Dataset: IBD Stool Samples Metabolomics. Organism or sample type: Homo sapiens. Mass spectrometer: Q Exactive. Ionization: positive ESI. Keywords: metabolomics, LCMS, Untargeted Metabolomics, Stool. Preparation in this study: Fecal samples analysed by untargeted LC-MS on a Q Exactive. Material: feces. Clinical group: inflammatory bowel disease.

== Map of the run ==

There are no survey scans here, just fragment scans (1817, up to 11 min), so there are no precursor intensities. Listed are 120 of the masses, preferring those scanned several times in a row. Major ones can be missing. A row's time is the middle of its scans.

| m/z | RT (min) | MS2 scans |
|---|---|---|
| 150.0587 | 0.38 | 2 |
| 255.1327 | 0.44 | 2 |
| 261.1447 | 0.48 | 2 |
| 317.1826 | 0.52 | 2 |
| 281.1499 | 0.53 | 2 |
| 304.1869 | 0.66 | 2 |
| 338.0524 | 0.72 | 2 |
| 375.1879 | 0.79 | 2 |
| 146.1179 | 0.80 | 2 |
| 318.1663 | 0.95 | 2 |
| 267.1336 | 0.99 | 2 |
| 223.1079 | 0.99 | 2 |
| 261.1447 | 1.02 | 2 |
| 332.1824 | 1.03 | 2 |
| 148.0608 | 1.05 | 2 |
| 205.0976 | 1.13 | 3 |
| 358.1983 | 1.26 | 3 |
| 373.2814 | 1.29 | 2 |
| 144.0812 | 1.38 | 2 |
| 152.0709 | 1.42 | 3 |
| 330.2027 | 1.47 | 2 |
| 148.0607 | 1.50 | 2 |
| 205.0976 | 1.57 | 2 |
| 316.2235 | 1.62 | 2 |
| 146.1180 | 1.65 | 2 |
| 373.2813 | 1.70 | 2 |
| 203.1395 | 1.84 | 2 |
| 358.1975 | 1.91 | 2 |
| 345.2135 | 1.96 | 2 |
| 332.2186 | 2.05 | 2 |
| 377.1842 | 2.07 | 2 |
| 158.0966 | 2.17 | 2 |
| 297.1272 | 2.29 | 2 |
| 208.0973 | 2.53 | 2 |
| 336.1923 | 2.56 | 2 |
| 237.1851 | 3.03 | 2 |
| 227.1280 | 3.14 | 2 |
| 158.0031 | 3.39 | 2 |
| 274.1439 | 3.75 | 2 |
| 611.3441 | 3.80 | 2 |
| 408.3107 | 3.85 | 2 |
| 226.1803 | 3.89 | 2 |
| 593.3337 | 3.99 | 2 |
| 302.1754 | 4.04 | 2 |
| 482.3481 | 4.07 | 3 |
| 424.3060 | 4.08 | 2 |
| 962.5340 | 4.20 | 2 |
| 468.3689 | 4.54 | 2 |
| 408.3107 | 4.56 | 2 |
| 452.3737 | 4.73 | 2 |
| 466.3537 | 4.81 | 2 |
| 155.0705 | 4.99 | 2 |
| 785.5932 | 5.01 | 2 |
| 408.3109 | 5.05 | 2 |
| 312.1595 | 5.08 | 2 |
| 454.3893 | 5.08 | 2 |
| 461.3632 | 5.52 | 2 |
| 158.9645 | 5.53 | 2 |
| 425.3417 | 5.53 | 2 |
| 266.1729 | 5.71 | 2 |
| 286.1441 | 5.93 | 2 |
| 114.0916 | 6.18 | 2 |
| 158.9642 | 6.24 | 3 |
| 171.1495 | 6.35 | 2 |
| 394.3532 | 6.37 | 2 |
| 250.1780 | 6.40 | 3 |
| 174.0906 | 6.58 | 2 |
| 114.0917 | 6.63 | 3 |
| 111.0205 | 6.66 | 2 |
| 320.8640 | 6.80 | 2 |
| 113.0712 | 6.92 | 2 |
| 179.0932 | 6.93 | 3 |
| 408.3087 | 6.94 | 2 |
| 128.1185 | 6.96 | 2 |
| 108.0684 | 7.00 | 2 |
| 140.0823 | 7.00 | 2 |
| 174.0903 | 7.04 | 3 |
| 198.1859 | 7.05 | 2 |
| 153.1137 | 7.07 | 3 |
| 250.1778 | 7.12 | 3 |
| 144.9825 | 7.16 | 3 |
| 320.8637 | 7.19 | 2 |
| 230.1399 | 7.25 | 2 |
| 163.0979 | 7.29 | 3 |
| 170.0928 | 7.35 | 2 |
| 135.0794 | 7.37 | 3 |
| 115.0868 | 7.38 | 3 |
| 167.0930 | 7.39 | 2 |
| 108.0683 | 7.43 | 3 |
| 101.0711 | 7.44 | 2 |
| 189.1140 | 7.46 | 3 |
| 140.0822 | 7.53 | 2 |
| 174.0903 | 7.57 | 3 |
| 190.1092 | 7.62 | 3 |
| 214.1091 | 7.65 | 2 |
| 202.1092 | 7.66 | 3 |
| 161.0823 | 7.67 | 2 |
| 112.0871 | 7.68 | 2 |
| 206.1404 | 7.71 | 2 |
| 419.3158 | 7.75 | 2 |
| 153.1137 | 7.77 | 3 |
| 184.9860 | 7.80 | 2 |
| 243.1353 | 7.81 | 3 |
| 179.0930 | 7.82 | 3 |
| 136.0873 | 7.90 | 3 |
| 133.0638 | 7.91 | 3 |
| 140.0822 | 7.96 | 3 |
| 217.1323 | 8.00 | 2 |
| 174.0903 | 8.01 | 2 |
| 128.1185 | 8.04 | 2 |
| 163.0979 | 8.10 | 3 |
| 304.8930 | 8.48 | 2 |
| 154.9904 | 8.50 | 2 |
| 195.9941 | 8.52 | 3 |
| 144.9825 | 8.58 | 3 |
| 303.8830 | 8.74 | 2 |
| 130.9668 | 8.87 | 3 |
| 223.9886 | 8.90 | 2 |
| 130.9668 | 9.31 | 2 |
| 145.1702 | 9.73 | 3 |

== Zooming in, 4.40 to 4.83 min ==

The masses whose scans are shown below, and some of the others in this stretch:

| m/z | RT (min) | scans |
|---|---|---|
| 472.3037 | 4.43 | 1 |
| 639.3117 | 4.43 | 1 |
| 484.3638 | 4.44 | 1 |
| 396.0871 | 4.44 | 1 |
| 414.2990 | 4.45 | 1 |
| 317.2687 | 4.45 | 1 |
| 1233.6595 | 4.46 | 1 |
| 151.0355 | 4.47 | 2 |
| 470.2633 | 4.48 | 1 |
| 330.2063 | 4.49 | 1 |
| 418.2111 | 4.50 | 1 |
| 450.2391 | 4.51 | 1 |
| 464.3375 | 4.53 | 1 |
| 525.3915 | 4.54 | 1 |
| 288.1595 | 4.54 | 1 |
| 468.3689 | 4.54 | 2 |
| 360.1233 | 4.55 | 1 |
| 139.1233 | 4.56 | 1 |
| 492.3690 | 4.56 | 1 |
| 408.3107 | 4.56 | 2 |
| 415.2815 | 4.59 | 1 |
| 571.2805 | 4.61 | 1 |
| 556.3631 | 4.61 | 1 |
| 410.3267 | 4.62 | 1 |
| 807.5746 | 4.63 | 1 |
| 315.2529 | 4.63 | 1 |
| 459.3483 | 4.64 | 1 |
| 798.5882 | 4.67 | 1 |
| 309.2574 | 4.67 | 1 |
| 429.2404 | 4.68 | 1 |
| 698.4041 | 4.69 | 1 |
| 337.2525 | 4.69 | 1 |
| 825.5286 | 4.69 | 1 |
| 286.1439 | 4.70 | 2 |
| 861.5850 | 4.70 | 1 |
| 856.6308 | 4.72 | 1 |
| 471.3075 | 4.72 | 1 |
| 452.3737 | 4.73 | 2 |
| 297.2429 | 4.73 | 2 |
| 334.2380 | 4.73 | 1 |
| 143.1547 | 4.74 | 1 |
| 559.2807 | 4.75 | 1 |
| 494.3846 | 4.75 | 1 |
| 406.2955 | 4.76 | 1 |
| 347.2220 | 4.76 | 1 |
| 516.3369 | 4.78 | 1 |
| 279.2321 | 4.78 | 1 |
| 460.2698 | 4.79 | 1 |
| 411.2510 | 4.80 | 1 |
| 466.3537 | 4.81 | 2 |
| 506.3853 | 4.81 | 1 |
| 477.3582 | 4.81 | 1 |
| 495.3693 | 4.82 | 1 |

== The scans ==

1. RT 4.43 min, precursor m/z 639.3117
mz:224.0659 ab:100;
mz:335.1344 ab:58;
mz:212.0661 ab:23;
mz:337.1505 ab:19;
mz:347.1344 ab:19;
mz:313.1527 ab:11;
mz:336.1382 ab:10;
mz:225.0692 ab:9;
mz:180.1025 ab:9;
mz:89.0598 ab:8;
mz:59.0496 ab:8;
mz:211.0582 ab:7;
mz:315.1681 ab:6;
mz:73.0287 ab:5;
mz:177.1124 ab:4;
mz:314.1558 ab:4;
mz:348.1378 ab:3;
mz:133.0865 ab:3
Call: Small ions: 89.0598 C4H9O2+, 73.0287 C3H5O2+, 59.0496 C3H7O+.

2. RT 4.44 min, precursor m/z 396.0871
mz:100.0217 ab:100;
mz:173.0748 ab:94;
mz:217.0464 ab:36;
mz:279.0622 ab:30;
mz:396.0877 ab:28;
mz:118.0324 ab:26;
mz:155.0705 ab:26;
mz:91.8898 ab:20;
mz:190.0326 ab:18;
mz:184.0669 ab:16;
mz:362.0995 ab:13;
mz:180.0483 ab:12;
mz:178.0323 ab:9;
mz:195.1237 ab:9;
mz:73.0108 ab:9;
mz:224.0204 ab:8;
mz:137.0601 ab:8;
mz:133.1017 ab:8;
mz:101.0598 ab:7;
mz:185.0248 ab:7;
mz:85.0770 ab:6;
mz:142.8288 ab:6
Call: Neutral losses: H2S to 362.0995. Small ions: 155.0705 C8H11O3+, 137.0601 C8H9O2+, 133.1017 C10H13+, 101.0598 C5H9O2+.

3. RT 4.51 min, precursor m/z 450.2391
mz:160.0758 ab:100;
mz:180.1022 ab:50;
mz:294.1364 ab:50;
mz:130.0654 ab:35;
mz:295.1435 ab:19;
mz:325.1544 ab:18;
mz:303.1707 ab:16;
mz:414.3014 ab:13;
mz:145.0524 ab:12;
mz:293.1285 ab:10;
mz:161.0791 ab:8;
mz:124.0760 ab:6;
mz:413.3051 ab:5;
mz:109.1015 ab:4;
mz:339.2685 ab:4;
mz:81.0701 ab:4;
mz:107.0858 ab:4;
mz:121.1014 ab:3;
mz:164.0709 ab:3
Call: Formula candidates: C26H32N3O4+, score 0.78. Top candidate: [M+H]+ of C26H31N3O4. Assuming C26H32N3O4+: fragments: 325.1544 C19H21N2O3+, 303.1707 C17H23N2O3+, 293.1285 C18H17N2O2+, 180.1022 C10H14NO2+, 160.0758 C10H10NO+, 130.0654 C9H8N+, 124.0760 C7H10NO+, 109.1015 C8H13+.

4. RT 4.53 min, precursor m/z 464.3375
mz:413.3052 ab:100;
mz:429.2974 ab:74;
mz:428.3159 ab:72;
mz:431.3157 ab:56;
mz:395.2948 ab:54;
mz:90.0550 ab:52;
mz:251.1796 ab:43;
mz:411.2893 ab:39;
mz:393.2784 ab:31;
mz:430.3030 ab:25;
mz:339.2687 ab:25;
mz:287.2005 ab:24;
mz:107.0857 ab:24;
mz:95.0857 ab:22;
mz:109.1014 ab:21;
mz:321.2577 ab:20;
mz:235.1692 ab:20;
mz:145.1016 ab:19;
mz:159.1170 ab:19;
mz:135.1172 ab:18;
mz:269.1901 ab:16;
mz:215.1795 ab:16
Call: Composition C27H46NO5+; not identified further.
Peaks:
90.0550: C3H8NO2+
95.0857: C7H11+
107.0857: C8H11+
109.1014: C8H13+
135.1172: C10H15+
145.1016: C11H13+
159.1170: C12H15+
215.1795: C16H23+
235.1692: C15H23O2+
251.1796: C19H23+
287.2005: C19H27O2+
321.2577: C24H33+
339.2687: C24H35O+
393.2784: C27H37O2+
411.2893: C27H39O3+
428.3159: C27H42NO3+

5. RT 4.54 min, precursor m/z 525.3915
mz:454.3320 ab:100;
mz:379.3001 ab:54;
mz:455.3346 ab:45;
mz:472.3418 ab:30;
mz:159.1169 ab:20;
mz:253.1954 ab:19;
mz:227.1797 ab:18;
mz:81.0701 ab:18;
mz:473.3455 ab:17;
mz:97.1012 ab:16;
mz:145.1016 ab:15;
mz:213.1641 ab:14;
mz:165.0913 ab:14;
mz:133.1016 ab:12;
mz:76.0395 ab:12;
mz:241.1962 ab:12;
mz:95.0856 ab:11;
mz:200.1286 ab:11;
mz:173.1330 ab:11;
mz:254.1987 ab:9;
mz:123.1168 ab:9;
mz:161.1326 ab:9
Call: C29H53N2O6+; most likely C29H49NO6 as [M+NH4]+. No structure assigned.
Peaks:
76.0395: C2H6NO2+
81.0701: C6H9+
95.0856: C7H11+
97.1012: C7H13+
123.1168: C9H15+
133.1016: C10H13+
145.1016: C11H13+
159.1169: C12H15+
161.1326: C12H17+
165.0913: C10H13O2+
173.1330: C13H17+
200.1286: C10H18NO3+
213.1641: C16H21+
227.1797: C17H23+
241.1962: C18H25+
253.1954: C19H25+
379.3001: C27H39O+
454.3320: C29H44NO3+
472.3418: C29H46NO4+
Candidates for C29H49NO6 [M+NH4]+, with the chance of each:
CC(CCCC(C)C1CCC2C3C(O)CC4CC(O)CCC4(C)C3CC(O)C12C)C(=O)NCC(=O)O (in silico) (0.13)
not listed (0.87)

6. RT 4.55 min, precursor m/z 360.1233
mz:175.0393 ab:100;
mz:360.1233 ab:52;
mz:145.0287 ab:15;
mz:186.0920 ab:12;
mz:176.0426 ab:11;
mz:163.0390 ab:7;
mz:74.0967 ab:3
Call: C22H18NO4+; most likely C22H17NO4 as [M+H]+. No structure assigned.
Peaks:
145.0287: C9H5O2+
163.0390: C9H7O3+
175.0393: C10H7O3+
186.0920: C12H12NO+
360.1233: C22H18NO4+ precursor
Candidates for C22H17NO4 [M+H]+, with the chance of each:
3-(1,3-benzodioxol-5-yl)-N-(4-phenoxyphenyl)prop-2-enamide, O=C(C=Cc1ccc2c(c1)OCO2)Nc1ccc(Oc2ccccc2)cc1 (0.17)
3-(1,3-benzodioxol-5-yl)-N-(3-phenoxyphenyl)prop-2-enamide, O=C(C=Cc1ccc2c(c1)OCO2)Nc1cccc(Oc2ccccc2)c1 (0.07)
not listed (0.76)

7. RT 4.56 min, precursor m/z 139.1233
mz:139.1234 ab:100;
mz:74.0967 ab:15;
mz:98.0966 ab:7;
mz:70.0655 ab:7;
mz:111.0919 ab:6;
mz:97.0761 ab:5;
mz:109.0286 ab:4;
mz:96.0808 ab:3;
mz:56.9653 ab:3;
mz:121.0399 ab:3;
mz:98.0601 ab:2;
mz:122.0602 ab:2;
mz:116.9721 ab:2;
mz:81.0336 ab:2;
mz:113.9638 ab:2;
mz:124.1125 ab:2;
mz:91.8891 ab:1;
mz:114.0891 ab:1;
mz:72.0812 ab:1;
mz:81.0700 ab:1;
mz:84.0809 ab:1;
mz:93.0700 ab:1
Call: Tentative composition C8H15N2+. A better scan would help confirm this.
Peaks:
70.0655: C4H8N+
72.0812: C4H10N+
74.0967: C4H12N+
81.0700: C6H9+
84.0809: C5H10N+
93.0700: C7H9+
96.0808: C6H10N+
97.0761: C5H9N2+
98.0966: C6H12N+
111.0919: C6H11N2+
139.1234: C8H15N2+ precursor

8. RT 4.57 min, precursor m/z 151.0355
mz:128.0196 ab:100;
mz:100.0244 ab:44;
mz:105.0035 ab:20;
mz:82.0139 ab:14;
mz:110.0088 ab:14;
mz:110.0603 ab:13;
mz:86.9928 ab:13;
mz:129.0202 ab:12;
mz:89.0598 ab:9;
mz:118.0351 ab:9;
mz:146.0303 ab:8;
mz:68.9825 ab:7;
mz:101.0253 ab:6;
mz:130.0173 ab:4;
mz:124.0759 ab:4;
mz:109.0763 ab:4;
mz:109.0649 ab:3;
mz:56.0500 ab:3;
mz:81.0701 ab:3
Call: Likely magnesium adduct ion: MgC5H7N2O2+.

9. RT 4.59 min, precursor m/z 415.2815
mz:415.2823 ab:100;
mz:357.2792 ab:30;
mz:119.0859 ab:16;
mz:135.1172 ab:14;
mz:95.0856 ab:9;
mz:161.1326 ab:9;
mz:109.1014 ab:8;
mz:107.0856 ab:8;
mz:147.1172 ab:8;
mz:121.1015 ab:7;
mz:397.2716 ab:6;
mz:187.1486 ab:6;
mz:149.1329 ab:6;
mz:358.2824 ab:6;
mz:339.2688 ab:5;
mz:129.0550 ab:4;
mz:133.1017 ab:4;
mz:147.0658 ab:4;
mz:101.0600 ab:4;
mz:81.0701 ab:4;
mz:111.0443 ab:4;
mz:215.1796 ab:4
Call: Tentative: ChenoDeoxyCholic acid (C24H40O4, [M+Na]+), CC(CCC(=O)O)C1CCC2C3C(O)CC4CC(O)CCC4(C)C3CCC12C, or a close isomer. Ambiguous: CC(CCC(=O)O)C1CCC2C3CCC4C(O)C(O)CCC4(C)C3CCC12C fits too.
Peaks:
95.0856: C7H11+
107.0856: C8H11+
109.1014: C8H13+
119.0859: C9H11+
121.1015: C9H13+
133.1017: C10H13+
135.1172: C10H15+
147.1172: C11H15+
149.1329: C11H17+
161.1326: C12H17+
187.1486: C14H19+
215.1796: C16H23+
357.2792: C24H37O2+
397.2716: C24H38NaO3+
415.2823: C24H40NaO4+ precursor

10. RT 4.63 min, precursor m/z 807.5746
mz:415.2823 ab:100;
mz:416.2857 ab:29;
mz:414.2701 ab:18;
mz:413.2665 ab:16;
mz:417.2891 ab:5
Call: Elutes with scan 9, and together they fit one molecule, C24H40O4, as [M+Na]+ there and [2M+Na]+ here. That would make the ion C48H80NaO8+.
Peaks:
413.2665: C24H38NaO4+
415.2823: C24H40NaO4+

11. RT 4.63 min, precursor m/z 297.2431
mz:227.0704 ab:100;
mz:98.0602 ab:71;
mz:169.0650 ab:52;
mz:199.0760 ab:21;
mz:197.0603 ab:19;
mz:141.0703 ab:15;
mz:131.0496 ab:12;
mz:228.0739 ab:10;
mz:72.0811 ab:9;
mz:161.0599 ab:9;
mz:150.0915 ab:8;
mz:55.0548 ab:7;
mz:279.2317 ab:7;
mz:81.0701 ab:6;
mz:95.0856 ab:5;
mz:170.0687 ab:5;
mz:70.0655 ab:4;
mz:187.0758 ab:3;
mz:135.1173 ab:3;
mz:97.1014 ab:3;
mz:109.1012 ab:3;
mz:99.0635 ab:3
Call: Composition C18H33O3+; not identified further. A better scan would help confirm this. Much of the strong signal is not assigned to this ion.

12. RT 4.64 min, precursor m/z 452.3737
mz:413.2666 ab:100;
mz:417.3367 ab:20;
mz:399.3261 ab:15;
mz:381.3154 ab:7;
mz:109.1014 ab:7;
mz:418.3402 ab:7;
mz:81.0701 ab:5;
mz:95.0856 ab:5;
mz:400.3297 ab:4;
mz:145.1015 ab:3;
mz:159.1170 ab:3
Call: Tentative composition C27H50NO4+. Much of the strong signal is not assigned to this ion.

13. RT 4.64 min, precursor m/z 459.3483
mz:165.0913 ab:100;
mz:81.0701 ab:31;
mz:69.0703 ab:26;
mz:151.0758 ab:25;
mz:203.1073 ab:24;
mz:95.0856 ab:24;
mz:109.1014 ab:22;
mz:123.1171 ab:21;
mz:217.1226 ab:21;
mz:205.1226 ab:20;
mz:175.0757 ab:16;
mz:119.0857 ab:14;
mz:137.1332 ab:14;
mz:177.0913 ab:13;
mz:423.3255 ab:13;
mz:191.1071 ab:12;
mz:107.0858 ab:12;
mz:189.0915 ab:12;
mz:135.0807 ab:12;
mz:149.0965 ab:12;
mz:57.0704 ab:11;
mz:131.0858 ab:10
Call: Tentative composition C29H47O4+.
Peaks:
57.0704: C4H9+
69.0703: C5H9+
81.0701: C6H9+
95.0856: C7H11+
107.0858: C8H11+
109.1014: C8H13+
119.0857: C9H11+
123.1171: C9H15+
131.0858: C10H11+
135.0807: C9H11O+
137.1332: C10H17+
149.0965: C10H13O+
151.0758: C9H11O2+
165.0913: C10H13O2+
175.0757: C11H11O2+
177.0913: C11H13O2+
189.0915: C12H13O2+
191.1071: C12H15O2+
203.1073: C13H15O2+
205.1226: C13H17O2+
217.1226: C14H17O2+
423.3255: C29H43O2+

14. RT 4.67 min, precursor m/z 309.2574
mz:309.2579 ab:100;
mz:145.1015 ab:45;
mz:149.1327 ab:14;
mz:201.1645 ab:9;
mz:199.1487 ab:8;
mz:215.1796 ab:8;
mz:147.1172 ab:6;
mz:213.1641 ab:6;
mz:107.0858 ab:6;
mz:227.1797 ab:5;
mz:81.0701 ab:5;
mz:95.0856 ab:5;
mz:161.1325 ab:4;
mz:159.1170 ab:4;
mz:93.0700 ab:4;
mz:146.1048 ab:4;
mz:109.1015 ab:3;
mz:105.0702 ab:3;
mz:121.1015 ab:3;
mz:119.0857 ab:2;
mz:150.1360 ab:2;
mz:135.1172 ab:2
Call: Formula candidates: C23H33+, score 0.65. Assuming C23H33+: assigned product ions: 227.1797 C17H23+, 215.1796 C16H23+, 213.1641 C16H21+, 201.1645 C15H21+, 199.1487 C15H19+, 161.1325 C12H17+, 159.1170 C12H15+, 149.1327 C11H17+, 147.1172 C11H15+, 145.1015 C11H13+, 135.1172 C10H15+, 121.1015 C9H13+, 119.0857 C9H11+, 109.1015 C8H13+, 107.0858 C8H11+, 105.0702 C8H9+, 95.0856 C7H11+, 93.0700 C7H9+, 81.0701 C6H9+.

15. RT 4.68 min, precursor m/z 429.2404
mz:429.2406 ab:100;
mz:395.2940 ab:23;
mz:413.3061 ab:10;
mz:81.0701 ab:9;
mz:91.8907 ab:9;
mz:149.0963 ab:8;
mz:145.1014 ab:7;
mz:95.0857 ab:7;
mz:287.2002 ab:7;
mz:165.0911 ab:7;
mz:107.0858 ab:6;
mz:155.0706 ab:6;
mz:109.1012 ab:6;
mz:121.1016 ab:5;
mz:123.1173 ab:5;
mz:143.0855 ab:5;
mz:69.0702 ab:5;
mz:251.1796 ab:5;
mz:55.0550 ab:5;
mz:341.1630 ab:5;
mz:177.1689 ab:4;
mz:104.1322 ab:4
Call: Tentative composition C24H38KO4+. A better scan would help confirm this.
Peaks:
55.0550: C4H7+
69.0702: C5H9+
81.0701: C6H9+
95.0857: C7H11+
107.0858: C8H11+
109.1012: C8H13+
121.1016: C9H13+
123.1173: C9H15+
143.0855: C11H11+
145.1014: C11H13+
149.0963: C10H13O+
155.0706: C8H11O3+
165.0911: C10H13O2+
287.2002: C19H27O2+
429.2406: C24H38KO4+ precursor

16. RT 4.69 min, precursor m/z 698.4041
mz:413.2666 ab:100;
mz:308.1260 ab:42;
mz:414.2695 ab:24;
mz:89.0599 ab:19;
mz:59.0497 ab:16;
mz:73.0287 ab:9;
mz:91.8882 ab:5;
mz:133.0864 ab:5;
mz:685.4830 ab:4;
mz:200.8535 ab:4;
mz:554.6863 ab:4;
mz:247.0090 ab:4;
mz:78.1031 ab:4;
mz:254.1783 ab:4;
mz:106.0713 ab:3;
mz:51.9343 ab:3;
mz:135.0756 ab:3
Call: Small ions: 89.0599 C4H9O2+, 73.0287 C3H5O2+, 59.0497 C3H7O+. Possible markers: 89.0599 (polyethylene glycol unit).

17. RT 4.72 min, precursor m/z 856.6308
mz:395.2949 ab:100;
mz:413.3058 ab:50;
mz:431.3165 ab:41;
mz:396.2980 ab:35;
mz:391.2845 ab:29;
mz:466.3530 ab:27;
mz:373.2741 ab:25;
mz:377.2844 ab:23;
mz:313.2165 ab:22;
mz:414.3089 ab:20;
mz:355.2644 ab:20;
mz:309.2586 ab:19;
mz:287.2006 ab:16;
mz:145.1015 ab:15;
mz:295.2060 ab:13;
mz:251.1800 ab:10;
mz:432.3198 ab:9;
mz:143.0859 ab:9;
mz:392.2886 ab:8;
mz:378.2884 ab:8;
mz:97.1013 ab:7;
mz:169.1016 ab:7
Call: Small ions: 169.1016 C13H13+, 145.1015 C11H13+, 143.0859 C11H11+, 97.1013 C7H13+.

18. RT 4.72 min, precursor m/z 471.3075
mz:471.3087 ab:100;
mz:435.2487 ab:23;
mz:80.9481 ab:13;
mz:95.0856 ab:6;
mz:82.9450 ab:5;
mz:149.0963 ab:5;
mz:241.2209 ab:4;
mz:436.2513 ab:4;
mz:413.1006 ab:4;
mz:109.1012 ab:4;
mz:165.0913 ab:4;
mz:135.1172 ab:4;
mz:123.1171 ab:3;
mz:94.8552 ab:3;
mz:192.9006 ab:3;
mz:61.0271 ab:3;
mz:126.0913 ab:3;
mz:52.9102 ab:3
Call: Tentative composition C27H44NaO5+. Another ion of the same compound would help confirm this.

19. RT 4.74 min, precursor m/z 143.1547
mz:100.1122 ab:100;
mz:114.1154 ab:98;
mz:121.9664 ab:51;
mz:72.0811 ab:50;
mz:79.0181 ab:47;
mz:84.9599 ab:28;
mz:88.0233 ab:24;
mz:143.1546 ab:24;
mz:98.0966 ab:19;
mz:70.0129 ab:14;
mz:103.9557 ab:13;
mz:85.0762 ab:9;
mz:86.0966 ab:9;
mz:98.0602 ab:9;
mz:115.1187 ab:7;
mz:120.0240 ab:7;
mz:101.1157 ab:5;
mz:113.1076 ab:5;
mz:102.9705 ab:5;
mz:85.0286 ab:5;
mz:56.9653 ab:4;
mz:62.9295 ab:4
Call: C8H19N2+; most likely C8H18N2 as [M+H]+. No structure assigned.
Peaks:
72.0811: C4H10N+
85.0762: C4H9N2+
86.0966: C5H12N+
98.0966: C6H12N+
100.1122: C6H14N+
113.1076: C6H13N2+
143.1546: C8H19N2+ precursor

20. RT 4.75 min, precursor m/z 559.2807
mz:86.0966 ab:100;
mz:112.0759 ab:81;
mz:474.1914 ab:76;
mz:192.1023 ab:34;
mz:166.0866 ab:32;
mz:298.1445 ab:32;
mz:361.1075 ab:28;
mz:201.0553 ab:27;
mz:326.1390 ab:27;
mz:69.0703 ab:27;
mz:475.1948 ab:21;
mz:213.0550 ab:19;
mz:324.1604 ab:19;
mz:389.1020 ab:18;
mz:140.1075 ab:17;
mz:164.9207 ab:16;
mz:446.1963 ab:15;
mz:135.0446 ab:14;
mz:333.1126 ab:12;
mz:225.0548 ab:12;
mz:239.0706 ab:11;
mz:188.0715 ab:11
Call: C33H39N2O6+; most likely C33H38N2O6 as [M+H]+. No structure assigned.
Peaks:
69.0703: C5H9+
86.0966: C5H12N+
112.0759: C6H10NO+
135.0446: C8H7O2+
140.1075: C8H14NO+
166.0866: C9H12NO2+
188.0715: C11H10NO2+
192.1023: C11H14NO2+
201.0553: C12H9O3+
213.0550: C13H9O3+
225.0548: C14H9O3+
239.0706: C15H11O3+
298.1445: C18H20NO3+
324.1604: C20H22NO3+
326.1390: C19H20NO4+
333.1126: C21H17O4+
361.1075: C22H17O5+
389.1020: C23H17O6+
446.1963: C27H28NO5+
474.1914: C28H28NO6+

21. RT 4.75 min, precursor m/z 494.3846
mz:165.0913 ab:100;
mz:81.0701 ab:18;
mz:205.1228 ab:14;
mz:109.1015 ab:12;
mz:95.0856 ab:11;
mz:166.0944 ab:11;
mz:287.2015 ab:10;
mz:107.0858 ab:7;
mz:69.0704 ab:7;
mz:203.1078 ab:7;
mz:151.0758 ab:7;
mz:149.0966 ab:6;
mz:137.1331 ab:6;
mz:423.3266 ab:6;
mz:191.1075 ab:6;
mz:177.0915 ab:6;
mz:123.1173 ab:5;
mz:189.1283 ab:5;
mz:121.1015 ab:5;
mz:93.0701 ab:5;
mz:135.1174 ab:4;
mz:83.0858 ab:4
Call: C29H52NO5+; most likely C29H48O5 as [M+NH4]+. No structure assigned.
Peaks:
69.0704: C5H9+
81.0701: C6H9+
83.0858: C6H11+
93.0701: C7H9+
95.0856: C7H11+
107.0858: C8H11+
109.1015: C8H13+
121.1015: C9H13+
123.1173: C9H15+
135.1174: C10H15+
137.1331: C10H17+
149.0966: C10H13O+
151.0758: C9H11O2+
165.0913: C10H13O2+
177.0915: C11H13O2+
189.1283: C13H17O+
191.1075: C12H15O2+
203.1078: C13H15O2+
205.1228: C13H17O2+
423.3266: C29H43O2+
Candidates for C29H48O5 [M+NH4]+, with the chance of each:
Cc1c(C)c2c(c(C)c1O)CCC(C)(CCCC(C)CCCC(C)(O)CCCC(C)C(=O)O)O2 (in silico) (0.16)
not listed (0.84)

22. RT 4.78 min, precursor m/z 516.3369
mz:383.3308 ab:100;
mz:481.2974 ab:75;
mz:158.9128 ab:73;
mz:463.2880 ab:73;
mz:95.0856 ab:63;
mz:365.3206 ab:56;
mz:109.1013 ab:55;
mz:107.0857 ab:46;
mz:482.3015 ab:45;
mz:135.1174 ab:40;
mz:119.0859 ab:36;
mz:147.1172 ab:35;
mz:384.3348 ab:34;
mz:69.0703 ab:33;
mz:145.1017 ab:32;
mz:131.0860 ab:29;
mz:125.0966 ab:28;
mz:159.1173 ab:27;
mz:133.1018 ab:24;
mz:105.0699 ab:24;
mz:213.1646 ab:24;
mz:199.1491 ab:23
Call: Small ions: 159.1173 C12H15+, 147.1172 C11H15+, 145.1017 C11H13+, 135.1174 C10H15+, 133.1018 C10H13+, 131.0860 C10H11+, 125.0966 C8H13O+, 119.0859 C9H11+, 109.1013 C8H13+, 107.0857 C8H11+, 105.0699 C8H9+, 95.0856 C7H11+, 69.0703 C5H9+.

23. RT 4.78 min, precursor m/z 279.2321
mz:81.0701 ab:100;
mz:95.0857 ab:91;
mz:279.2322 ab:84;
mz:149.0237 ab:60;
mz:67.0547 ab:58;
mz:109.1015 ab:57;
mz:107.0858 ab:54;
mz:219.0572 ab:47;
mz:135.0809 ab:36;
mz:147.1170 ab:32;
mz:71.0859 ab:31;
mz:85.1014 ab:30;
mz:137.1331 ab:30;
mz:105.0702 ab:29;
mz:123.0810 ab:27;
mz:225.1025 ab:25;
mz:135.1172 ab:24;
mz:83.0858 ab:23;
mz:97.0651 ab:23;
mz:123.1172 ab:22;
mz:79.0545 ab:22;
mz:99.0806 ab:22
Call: Tentatively the lipid FA 18:2;O (C18H32O3, [M+H-H2O]+).
Peaks:
67.0547: C5H7+
71.0859: C5H11+
79.0545: C6H7+
81.0701: C6H9+
83.0858: C6H11+
85.1014: C6H13+
95.0857: C7H11+
97.0651: C6H9O+
99.0806: C6H11O+
105.0702: C8H9+
107.0858: C8H11+
109.1015: C8H13+
123.0810: C8H11O+
123.1172: C9H15+
135.0809: C9H11O+
135.1172: C10H15+
137.1331: C10H17+
147.1170: C11H15+
279.2322: C18H31O2+ precursor

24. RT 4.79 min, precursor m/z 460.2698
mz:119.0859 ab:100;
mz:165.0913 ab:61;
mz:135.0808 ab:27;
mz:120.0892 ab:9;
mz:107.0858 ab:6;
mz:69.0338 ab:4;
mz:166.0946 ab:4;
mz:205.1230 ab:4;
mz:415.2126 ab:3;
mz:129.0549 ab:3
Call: Small ions: 135.0808 C9H11O+, 119.0859 C9H11+, 107.0858 C8H11+. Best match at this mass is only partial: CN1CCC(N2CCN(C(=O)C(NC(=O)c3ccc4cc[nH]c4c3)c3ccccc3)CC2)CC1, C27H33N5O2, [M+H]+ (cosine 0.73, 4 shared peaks).

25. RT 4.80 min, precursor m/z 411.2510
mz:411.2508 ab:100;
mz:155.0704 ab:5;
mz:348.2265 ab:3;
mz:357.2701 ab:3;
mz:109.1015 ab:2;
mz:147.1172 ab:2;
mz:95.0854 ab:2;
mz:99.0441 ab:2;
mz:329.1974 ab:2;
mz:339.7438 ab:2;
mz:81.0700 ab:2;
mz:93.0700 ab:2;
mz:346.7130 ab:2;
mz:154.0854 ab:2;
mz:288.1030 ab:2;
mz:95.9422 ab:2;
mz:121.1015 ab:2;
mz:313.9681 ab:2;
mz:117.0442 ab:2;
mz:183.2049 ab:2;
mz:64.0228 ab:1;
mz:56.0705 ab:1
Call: Tentative composition C24H36NaO4+.
Peaks:
81.0700: C6H9+
93.0700: C7H9+
95.0854: C7H11+
99.0441: C5H7O2+
109.1015: C8H13+
121.1015: C9H13+
147.1172: C11H15+
155.0704: C8H11O3+
411.2508: C24H36NaO4+ precursor

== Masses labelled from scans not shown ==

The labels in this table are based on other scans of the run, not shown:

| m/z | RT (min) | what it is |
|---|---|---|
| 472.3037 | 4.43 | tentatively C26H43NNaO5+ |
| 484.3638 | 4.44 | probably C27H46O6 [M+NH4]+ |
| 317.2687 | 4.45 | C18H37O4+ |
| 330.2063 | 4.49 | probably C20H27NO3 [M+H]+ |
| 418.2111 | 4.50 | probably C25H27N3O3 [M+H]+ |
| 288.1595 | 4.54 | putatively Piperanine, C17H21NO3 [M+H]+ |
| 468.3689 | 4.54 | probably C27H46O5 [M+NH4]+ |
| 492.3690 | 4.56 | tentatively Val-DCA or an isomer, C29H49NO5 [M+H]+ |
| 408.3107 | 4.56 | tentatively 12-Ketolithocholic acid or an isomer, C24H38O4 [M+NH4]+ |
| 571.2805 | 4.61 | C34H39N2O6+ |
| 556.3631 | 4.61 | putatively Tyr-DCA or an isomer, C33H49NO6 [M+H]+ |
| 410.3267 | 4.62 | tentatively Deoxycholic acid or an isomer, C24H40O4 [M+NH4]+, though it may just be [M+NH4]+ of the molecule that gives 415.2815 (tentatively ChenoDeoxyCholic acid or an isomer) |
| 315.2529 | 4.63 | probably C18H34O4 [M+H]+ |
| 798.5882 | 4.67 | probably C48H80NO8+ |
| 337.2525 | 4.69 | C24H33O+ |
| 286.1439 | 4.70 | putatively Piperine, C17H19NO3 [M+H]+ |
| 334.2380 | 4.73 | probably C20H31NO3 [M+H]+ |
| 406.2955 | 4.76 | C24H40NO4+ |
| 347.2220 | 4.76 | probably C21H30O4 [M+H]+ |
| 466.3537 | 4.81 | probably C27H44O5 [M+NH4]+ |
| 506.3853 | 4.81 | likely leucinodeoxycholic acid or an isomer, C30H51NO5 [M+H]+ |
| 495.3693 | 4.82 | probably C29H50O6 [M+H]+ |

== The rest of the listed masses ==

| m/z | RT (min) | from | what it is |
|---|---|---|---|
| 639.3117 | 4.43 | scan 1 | unknown |
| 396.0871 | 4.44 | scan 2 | unknown |
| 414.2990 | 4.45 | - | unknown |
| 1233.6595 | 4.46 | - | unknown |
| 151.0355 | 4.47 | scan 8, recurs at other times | probably a magnesium adduct ion (perhaps background, or a peak's tail) |
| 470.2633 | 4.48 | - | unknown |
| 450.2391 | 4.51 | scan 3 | unknown |
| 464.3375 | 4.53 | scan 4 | C27H46NO5+ |
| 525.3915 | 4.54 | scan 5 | probably C29H49NO6 [M+NH4]+ |
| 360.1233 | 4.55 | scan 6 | probably C22H17NO4 [M+H]+ |
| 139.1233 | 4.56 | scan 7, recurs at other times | tentatively C8H15N2+ (perhaps background, or a peak's tail) |
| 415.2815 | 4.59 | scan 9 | tentatively ChenoDeoxyCholic acid or an isomer, C24H40O4 [M+Na]+ |
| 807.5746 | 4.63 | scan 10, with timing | probably [2M+Na]+ of the molecule that gives 415.2815 (tentatively ChenoDeoxyCholic acid or an isomer) |
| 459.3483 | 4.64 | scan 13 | tentatively C29H47O4+ |
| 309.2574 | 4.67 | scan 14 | unknown |
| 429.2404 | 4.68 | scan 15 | tentatively C24H38KO4+ |
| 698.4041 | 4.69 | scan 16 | unknown |
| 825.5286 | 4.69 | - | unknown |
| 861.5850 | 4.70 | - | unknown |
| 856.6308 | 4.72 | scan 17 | unknown |
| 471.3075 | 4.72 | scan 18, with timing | probably [M+Na]+ of the molecule that gives 466.3537 (C27H44O5) |
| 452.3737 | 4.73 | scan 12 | tentatively C27H50NO4+ (the spectrum may be mixed) |
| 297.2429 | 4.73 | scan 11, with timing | probably [M+H]+ of the molecule that gives 279.2321 (tentatively FA 18:2;O) |
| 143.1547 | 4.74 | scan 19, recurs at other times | probably C8H18N2 [M+H]+ (perhaps background, or a peak's tail) |
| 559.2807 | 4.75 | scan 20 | probably C33H38N2O6 [M+H]+ |
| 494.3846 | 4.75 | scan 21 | probably C29H48O5 [M+NH4]+ |
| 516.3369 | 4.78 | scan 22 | unknown |
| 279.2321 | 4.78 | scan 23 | tentatively FA 18:2;O, C18H32O3 [M+H-H2O]+ |
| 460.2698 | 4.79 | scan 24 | unknown |
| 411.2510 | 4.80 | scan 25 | tentatively C24H36NaO4+ |
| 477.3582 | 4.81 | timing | probably [M+H]+ of the molecule that gives 494.3846 (C29H48O5) |

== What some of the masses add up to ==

- At 4.59 min, 2 masses probably come from one molecule, tentatively ChenoDeoxyCholic acid or an isomer (C24H40O4): 415.2815 [M+Na]+ and 807.5746 [2M+Na]+.
- At 4.75 min, 2 masses probably come from one molecule, C29H48O5: 494.3846 [M+NH4]+ and 477.3582 [M+H]+.
- At 4.78 min, 2 masses probably come from one molecule, tentatively FA 18:2;O (C18H32O3): 279.2321 [M+H-H2O]+ and 297.2429 [M+H]+.
- At 4.81 min, 2 masses probably come from one molecule, C27H44O5: 466.3537 [M+NH4]+ and 471.3075 [M+Na]+.